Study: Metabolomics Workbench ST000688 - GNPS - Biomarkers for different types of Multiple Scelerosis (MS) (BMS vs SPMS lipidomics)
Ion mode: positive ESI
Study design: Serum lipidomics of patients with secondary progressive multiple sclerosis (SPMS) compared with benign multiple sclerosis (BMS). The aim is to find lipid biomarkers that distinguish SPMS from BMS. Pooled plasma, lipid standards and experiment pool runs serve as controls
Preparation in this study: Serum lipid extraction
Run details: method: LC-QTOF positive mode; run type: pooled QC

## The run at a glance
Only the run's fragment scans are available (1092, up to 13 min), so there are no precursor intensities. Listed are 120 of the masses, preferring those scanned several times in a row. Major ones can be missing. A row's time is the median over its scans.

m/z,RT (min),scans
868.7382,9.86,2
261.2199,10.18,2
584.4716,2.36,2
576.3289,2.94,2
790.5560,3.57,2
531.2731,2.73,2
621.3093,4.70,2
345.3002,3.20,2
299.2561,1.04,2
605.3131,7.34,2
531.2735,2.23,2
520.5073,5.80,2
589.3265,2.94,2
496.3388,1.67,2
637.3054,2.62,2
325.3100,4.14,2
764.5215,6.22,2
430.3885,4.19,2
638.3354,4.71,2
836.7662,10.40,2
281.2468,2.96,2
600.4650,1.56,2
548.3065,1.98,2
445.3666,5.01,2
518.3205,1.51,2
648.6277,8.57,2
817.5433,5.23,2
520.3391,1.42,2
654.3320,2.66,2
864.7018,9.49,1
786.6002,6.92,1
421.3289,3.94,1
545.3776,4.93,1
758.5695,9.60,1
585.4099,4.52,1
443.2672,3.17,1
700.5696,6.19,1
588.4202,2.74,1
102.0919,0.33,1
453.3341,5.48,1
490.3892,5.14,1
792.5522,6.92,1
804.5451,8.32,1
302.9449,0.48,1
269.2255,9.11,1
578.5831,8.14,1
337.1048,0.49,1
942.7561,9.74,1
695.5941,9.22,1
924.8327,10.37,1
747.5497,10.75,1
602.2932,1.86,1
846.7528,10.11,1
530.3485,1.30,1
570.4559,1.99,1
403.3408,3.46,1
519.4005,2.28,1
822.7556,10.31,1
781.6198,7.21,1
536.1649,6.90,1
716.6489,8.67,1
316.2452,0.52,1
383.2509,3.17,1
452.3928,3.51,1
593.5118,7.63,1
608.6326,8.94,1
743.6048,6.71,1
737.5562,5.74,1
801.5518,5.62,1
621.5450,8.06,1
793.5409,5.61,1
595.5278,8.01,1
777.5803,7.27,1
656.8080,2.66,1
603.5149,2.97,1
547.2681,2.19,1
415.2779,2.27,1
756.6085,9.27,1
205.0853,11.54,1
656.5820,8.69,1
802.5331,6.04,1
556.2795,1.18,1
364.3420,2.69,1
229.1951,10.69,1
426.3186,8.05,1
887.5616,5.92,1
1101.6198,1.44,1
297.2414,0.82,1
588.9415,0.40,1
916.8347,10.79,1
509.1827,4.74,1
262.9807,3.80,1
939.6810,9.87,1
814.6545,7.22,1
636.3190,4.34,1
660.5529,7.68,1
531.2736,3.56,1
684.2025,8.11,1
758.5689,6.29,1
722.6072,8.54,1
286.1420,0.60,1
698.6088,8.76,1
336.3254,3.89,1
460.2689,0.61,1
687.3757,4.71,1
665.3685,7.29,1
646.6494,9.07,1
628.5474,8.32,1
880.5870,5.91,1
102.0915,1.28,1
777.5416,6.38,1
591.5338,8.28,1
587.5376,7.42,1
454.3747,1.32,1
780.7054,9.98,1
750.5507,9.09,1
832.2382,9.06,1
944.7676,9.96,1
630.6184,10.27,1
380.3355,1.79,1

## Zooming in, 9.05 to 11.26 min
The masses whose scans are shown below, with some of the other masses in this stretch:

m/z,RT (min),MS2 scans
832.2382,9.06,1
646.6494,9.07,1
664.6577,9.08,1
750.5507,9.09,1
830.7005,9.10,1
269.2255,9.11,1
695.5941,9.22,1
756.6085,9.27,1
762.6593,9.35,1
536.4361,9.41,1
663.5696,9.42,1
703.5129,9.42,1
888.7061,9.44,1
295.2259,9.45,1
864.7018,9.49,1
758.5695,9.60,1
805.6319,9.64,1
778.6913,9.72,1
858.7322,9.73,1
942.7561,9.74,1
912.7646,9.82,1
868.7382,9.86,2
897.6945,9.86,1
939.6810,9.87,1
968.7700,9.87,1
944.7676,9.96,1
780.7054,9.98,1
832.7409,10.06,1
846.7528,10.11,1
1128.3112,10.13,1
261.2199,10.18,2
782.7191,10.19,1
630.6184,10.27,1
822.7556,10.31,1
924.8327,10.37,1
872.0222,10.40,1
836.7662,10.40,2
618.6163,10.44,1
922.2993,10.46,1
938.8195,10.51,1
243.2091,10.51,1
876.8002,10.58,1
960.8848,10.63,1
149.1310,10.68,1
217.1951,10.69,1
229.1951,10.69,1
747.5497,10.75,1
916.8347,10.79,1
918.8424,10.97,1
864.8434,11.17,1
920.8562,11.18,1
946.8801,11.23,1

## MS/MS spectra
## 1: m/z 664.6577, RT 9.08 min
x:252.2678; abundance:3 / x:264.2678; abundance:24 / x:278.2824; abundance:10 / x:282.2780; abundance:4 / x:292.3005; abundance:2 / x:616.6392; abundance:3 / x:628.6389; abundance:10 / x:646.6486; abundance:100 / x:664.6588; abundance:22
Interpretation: C43H86NO3+; most likely C43H85NO3 as [M+H]+. No structure assigned. (p = 0.99).
Fragment ions: 264.2678 C18H34N+; 278.2824 C19H36N+; 282.2780 C18H36NO+; 628.6389 C43H82NO+ (2 H2O lost); 646.6486 C43H84NO2+ (H2O lost); 664.6588 C43H86NO3+ precursor

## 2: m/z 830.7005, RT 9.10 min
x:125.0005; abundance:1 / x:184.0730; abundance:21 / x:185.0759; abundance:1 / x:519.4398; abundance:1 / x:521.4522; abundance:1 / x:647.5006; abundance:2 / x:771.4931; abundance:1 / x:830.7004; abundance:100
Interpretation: ether phosphatidylcholine; PC O-40:1; C48H96NO7P; [M+H]+.
Fragment ions: 184.0730 C5H15NO4P+; 647.5006 C36H72O7P+ (C12H25N lost); 830.7004 C48H97NO7P+ precursor

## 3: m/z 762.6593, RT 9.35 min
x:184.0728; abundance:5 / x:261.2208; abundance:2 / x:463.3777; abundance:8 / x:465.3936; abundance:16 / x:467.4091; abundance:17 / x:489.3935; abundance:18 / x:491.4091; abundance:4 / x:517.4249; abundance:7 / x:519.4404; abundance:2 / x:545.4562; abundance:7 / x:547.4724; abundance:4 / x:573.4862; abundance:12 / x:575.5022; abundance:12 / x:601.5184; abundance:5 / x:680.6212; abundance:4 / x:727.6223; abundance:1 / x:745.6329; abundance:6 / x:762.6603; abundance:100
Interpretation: Precursor ion composition C47H88NO6+; no structure assigned.
Fragment ions: 261.2208 C18H29O+; 463.3777 C29H51O4+; 465.3936 C29H53O4+; 467.4091 C29H55O4+; 489.3935 C31H53O4+; 491.4091 C31H55O4+; 517.4249 C33H57O4+; 519.4404 C33H59O4+; 545.4562 C35H61O4+; 547.4724 C35H63O4+; 573.4862 C37H65O4+ (C10H23NO2 lost); 575.5022 C37H67O4+ (C10H21NO2 lost); 601.5184 C39H69O4+ (C8H19NO2 lost); 680.6212 C42H82NO5+ (C5H6O lost); 727.6223 C47H83O5+ (H2O + NH3 lost); 745.6329 C47H85O6+ (NH3 lost); 762.6603 C47H88NO6+ precursor

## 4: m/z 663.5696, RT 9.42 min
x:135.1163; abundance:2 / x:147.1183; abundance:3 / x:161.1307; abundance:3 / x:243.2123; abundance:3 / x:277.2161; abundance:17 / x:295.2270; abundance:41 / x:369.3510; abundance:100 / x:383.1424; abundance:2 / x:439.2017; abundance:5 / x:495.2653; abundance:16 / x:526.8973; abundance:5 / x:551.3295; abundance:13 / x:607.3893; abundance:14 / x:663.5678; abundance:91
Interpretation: C45H75O3+; most likely C45H74O3 as [M+H]+. No structure assigned. (p = 0.96).
Fragment ions: 277.2161 C18H29O2+; 295.2270 C18H31O3+; 369.3510 C27H45+; 663.5678 C45H75O3+ precursor

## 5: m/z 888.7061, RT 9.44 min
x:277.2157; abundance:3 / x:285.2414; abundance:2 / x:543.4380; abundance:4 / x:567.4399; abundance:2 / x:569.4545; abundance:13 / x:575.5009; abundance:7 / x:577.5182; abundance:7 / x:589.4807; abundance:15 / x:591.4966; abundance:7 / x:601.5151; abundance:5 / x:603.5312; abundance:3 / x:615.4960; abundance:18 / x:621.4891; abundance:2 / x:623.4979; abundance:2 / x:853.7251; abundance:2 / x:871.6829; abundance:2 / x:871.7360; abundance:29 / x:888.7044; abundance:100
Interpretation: [M+NH4]+ of TG 54:10, C57H90O6 (rule-based lipid annotation).
Fragment ions: 277.2157 C18H29O2+; 285.2414 C17H33O3+; 543.4380 C35H59O4+; 567.4399 C37H59O4+; 569.4545 C37H61O4+; 575.5009 C37H67O4+; 577.5182 C37H69O4+; 589.4807 C37H65O5+; 591.4966 C37H67O5+; 601.5151 C39H69O4+; 603.5312 C39H71O4+; 615.4960 C39H67O5+; 621.4891 C41H65O4+; 871.6829 C57H91O6+ (NH3 lost); 888.7044 C57H94NO6+ precursor

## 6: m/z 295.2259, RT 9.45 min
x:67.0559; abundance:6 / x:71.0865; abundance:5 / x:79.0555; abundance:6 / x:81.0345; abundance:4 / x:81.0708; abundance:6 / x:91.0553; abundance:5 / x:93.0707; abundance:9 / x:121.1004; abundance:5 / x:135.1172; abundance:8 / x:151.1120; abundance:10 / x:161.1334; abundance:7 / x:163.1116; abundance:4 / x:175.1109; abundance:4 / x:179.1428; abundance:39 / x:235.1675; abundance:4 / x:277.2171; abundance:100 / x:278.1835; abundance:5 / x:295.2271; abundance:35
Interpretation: Composition C18H31O3+; not identified further. (p = 1.00).
Fragment ions: 71.0865 C5H11+; 81.0708 C6H9+; 91.0553 C7H7+; 93.0707 C7H9+; 121.1004 C9H13+ (C9H18O3 lost); 135.1172 C10H15+ (C8H16O3 lost); 151.1120 C10H15O+ (C8H16O2 lost); 161.1334 C12H17+ (C6H14O3 lost); 163.1116 C11H15O+ (C7H16O2 lost); 179.1428 C12H19O+ (C6H12O2 lost); 277.2171 C18H29O2+ (H2O lost); 295.2271 C18H31O3+ precursor

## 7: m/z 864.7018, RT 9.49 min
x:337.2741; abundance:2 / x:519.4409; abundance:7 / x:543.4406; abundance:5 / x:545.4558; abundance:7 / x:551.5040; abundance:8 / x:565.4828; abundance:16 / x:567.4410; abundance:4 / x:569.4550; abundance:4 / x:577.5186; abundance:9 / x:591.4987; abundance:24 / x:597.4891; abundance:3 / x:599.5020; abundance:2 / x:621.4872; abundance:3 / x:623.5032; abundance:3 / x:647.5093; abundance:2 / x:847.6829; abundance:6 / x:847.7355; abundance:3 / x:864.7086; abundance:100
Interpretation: Best ion formula, uncertain: C55H94NO6+.
Fragment ions: 337.2741 C21H37O3+; 519.4409 C33H59O4+; 543.4406 C35H59O4+; 545.4558 C35H61O4+; 551.5040 C35H67O4+; 565.4828 C35H65O5+; 567.4410 C37H59O4+; 569.4550 C37H61O4+; 577.5186 C37H69O4+; 591.4987 C37H67O5+; 597.4891 C39H65O4+; 599.5020 C39H67O4+; 621.4872 C41H65O4+; 623.5032 C41H67O4+; 847.6829 C55H91O6+ (NH3 lost); 864.7086 C55H94NO6+ precursor

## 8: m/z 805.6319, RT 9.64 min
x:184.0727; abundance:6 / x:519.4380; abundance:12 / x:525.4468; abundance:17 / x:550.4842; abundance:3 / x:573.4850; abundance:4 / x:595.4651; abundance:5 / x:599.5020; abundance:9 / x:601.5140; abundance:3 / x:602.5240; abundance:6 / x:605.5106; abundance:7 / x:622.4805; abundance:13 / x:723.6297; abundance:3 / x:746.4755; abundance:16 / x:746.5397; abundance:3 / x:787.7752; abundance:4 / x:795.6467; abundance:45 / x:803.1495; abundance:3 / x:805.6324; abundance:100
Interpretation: Best ion formula, uncertain: C50H86NaO6+. This ion alone may not settle the call.

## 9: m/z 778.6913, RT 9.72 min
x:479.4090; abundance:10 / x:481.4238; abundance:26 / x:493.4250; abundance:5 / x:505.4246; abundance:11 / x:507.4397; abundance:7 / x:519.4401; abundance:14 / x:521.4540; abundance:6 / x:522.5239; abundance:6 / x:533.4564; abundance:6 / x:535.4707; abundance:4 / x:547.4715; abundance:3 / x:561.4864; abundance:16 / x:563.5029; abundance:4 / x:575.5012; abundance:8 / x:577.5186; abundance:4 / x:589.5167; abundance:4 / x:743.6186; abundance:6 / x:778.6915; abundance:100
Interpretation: Composition C48H92NO6+; not identified further. (p = 1.00).
Fragment ions: 479.4090 C30H55O4+; 481.4238 C30H57O4+; 493.4250 C31H57O4+; 505.4246 C32H57O4+; 507.4397 C32H59O4+; 519.4401 C33H59O4+; 521.4540 C33H61O4+; 522.5239 C34H68NO2+; 533.4564 C34H61O4+; 535.4707 C34H63O4+; 547.4715 C35H63O4+; 561.4864 C36H65O4+; 563.5029 C36H67O4+; 575.5012 C37H67O4+; 577.5186 C37H69O4+; 589.5167 C38H69O4+ (C10H23NO2 lost); 778.6915 C48H92NO6+ precursor

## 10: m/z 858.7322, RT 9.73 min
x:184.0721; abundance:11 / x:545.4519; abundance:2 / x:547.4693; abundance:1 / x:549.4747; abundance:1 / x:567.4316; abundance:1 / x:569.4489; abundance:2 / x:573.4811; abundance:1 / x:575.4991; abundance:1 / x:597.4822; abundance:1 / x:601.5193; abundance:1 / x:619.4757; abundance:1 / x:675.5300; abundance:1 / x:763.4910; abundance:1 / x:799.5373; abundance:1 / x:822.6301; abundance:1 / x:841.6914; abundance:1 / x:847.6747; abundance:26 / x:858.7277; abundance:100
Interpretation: Best ion formula, uncertain: C50H101NO7P+.

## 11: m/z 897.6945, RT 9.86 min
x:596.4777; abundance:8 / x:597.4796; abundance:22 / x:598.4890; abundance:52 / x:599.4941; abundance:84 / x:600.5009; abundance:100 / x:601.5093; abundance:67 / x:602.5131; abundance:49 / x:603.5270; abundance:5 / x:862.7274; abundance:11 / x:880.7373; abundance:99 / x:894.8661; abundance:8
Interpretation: Composition C57H94NaO6+; not identified further. This ion alone may not settle the call.

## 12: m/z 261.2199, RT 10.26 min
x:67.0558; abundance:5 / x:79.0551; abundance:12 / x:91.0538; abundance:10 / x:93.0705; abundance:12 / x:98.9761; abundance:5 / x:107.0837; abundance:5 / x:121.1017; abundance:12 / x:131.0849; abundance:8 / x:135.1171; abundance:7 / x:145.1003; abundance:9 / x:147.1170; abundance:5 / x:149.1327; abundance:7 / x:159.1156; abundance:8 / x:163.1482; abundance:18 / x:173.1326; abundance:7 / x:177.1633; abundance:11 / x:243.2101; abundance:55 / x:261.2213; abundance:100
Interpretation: Composition C18H29O+; not identified further. (p = 1.00). Class: Fatty Acyls.
Fragment ions: 79.0551 C6H7+ (C12H22O lost); 91.0538 C7H7+ (C11H22O lost); 93.0705 C7H9+ (C11H20O lost); 121.1017 C9H13+ (C9H16O lost); 131.0849 C10H11+ (C8H18O lost); 135.1171 C10H15+ (C8H14O lost); 145.1003 C11H13+ (C7H16O lost); 147.1170 C11H15+ (C7H14O lost); 149.1327 C11H17+ (C7H12O lost); 159.1156 C12H15+ (C6H14O lost); 163.1482 C12H19+ (C6H10O lost); 173.1326 C13H17+ (C5H12O lost); 177.1633 C13H21+ (C5H8O lost); 243.2101 C18H27+ (H2O lost); 261.2213 C18H29O+ precursor

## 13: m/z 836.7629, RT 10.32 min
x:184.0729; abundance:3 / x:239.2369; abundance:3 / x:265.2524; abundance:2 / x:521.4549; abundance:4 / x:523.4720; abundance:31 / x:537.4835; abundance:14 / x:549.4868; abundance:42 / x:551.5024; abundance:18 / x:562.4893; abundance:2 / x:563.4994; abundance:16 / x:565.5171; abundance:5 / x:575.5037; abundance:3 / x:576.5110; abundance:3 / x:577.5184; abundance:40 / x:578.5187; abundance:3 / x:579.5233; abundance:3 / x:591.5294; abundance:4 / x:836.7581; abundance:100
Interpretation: C52H98O6, [M+NH4]+: TG 49:1 or an isomer (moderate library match).
Fragment ions: 239.2369 C16H31O+; 265.2524 C18H33O+; 549.4868 C35H65O4+; 551.5024 C35H67O4+; 563.4994 C36H67O4+; 565.5171 C36H69O4+; 577.5184 C37H69O4+

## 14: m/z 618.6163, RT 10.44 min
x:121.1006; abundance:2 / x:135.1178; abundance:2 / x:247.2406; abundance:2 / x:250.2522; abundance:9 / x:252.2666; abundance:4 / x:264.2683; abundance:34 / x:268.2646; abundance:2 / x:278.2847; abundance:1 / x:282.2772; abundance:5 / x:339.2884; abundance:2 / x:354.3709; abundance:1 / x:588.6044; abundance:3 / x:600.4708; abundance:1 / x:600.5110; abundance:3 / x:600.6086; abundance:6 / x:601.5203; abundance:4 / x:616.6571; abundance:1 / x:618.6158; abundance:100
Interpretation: Lipid: Cer 18:1;O2/23:0 (C41H81NO3, [M+H-H2O]+).
Fragment ions: 121.1006 C9H13+; 135.1178 C10H15+; 247.2406 C18H31+; 250.2522 C17H32N+; 252.2666 C17H34N+; 264.2683 C18H34N+; 268.2646 C17H34NO+; 282.2772 C18H36NO+; 588.6044 C40H78NO+ (CH2O lost); 600.6086 C41H78NO+ (H2O lost); 618.6158 C41H80NO2+ precursor

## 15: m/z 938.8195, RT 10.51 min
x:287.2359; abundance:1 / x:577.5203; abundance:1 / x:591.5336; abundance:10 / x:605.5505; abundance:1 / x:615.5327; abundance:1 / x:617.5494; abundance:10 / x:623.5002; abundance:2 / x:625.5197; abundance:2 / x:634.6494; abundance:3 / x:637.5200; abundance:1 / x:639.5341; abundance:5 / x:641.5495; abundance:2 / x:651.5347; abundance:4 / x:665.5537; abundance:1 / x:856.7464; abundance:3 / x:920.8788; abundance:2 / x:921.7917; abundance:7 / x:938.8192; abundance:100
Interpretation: Composition C60H108NO6+; not identified further. (p = 0.99).
Fragment ions: 287.2359 C20H31O+; 577.5203 C37H69O4+; 591.5336 C38H71O4+; 605.5505 C39H73O4+; 615.5327 C40H71O4+; 617.5494 C40H73O4+; 623.5002 C41H67O4+; 625.5197 C41H69O4+; 634.6494 C42H84NO2+; 637.5200 C42H69O4+; 639.5341 C42H71O4+; 641.5495 C42H73O4+; 651.5347 C43H71O4+; 665.5537 C44H73O4+; 856.7464 C55H100O6+•; 921.7917 C60H105O6+ (NH3 lost); 938.8192 C60H108NO6+ precursor

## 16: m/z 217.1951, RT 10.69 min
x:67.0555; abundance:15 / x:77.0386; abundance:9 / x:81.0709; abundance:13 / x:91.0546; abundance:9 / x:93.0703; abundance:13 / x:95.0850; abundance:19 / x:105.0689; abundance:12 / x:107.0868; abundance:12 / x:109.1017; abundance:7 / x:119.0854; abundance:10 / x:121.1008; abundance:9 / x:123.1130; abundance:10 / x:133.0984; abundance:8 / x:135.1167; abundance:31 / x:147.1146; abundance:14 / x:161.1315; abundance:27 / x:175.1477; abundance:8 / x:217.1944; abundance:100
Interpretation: Composition C16H25+; not identified further. (p = 0.92).
Fragment ions: 77.0386 C6H5+ (C10H20 lost); 81.0709 C6H9+ (C10H16 lost); 91.0546 C7H7+ (C9H18 lost); 93.0703 C7H9+ (C9H16 lost); 95.0850 C7H11+ (C9H14 lost); 105.0689 C8H9+ (C8H16 lost); 109.1017 C8H13+ (C8H12 lost); 119.0854 C9H11+ (C7H14 lost); 121.1008 C9H13+ (C7H12 lost); 135.1167 C10H15+ (C6H10 lost); 161.1315 C12H17+ (C4H8 lost); 175.1477 C13H19+ (C3H6 lost); 217.1944 C16H25+ precursor

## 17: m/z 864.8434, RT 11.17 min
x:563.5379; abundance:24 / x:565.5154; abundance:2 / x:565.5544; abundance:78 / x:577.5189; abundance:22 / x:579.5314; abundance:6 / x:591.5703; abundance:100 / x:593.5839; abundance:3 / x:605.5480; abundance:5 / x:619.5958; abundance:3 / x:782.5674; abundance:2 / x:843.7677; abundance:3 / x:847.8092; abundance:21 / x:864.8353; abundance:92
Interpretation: Best ion formula, uncertain: C55H110NO5+.
Fragment ions: 563.5379 C37H71O3+; 565.5544 C37H73O3+; 579.5314 C37H71O4+; 591.5703 C39H75O3+; 847.8092 C55H107O5+ (NH3 lost); 864.8353 C55H110NO5+ precursor

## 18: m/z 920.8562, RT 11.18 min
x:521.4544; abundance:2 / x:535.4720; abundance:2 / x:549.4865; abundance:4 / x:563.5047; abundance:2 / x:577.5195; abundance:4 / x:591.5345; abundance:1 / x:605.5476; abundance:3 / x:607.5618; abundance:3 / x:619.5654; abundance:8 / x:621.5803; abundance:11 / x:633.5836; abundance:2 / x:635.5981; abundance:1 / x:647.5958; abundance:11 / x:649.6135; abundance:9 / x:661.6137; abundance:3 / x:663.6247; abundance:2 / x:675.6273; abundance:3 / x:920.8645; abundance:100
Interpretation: C58H114NO6+; most likely C58H110O6 as [M+NH4]+. No structure assigned. (p = 0.99). Class: Glycerolipids.
Fragment ions: 521.4544 C33H61O4+; 535.4720 C34H63O4+; 549.4865 C35H65O4+; 563.5047 C36H67O4+; 577.5195 C37H69O4+; 591.5345 C38H71O4+; 605.5476 C39H73O4+; 607.5618 C39H75O4+; 619.5654 C40H75O4+; 621.5803 C40H77O4+; 633.5836 C41H77O4+; 635.5981 C41H79O4+; 647.5958 C42H79O4+; 649.6135 C42H81O4+; 661.6137 C43H81O4+; 663.6247 C43H83O4+; 675.6273 C44H83O4+; 920.8645 C58H114NO6+ precursor

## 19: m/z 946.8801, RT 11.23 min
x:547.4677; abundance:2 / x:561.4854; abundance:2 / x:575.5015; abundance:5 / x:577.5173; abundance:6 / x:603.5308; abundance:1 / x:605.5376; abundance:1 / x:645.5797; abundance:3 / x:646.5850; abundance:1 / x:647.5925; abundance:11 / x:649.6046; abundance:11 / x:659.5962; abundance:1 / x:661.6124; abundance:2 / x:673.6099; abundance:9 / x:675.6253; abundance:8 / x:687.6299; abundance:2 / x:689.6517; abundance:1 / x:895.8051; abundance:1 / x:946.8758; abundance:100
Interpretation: Composition C60H116NO6+; not identified further. (p = 1.00).
Fragment ions: 561.4854 C36H65O4+; 575.5015 C37H67O4+; 577.5173 C37H69O4+; 603.5308 C39H71O4+; 605.5376 C38H71NO4+•; 645.5797 C42H77O4+; 647.5925 C42H79O4+; 659.5962 C43H79O4+; 661.6124 C43H81O4+; 673.6099 C44H81O4+; 675.6253 C44H83O4+; 687.6299 C45H83O4+; 946.8758 C60H116NO6+ precursor

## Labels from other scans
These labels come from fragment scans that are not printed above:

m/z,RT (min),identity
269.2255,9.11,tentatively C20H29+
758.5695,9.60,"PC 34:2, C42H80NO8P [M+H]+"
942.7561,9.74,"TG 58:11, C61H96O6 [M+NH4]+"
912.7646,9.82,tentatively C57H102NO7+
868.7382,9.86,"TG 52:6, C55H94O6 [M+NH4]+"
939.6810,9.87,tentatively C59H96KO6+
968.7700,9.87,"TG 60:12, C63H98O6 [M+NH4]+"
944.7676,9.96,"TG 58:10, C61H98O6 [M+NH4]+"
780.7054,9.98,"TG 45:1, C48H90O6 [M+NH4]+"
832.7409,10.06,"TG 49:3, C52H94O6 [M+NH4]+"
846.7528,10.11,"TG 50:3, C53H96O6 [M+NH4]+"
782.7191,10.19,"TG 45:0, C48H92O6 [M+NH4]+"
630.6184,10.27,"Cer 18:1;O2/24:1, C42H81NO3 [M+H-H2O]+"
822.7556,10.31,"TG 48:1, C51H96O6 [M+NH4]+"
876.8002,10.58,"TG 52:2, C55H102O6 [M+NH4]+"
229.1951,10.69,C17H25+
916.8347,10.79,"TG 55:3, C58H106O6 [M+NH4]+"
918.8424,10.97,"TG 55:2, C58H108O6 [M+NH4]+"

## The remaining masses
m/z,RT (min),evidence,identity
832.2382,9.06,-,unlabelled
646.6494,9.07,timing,probably [M+H-H2O]+ of the molecule that gives 664.6577 (C43H85NO3)
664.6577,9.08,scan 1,probably C43H85NO3 [M+H]+
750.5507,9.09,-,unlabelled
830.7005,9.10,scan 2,"PC O-40:1, C48H96NO7P [M+H]+"
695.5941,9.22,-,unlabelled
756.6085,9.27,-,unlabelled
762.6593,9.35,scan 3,C47H88NO6+
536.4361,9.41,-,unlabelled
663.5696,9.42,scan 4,probably C45H74O3 [M+H]+
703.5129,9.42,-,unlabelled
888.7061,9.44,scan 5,"TG 54:10, C57H90O6 [M+NH4]+"
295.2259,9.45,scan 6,C18H31O3+
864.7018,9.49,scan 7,tentatively C55H94NO6+
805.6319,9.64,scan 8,tentatively C50H86NaO6+
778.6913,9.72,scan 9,C48H92NO6+
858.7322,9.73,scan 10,tentatively C50H101NO7P+
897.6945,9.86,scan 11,probably C57H94NaO6+
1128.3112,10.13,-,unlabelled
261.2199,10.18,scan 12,C18H29O+
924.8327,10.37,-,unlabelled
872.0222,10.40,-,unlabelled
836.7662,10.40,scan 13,"tentatively TG 49:1 or an isomer, C52H98O6 [M+NH4]+"
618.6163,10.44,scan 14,"Cer 18:1;O2/23:0, C41H81NO3 [M+H-H2O]+"
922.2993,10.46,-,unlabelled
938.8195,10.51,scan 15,C60H108NO6+
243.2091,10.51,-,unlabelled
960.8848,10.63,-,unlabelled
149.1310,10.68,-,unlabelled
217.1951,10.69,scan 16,C16H25+
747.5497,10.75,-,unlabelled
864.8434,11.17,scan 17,tentatively C55H110NO5+
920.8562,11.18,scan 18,probably C58H110O6 [M+NH4]+
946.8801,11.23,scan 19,C60H116NO6+

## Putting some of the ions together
- At 9.08 min, 2 masses probably come from one molecule, C43H85NO3: 664.6577 [M+H]+ and 646.6494 [M+H-H2O]+.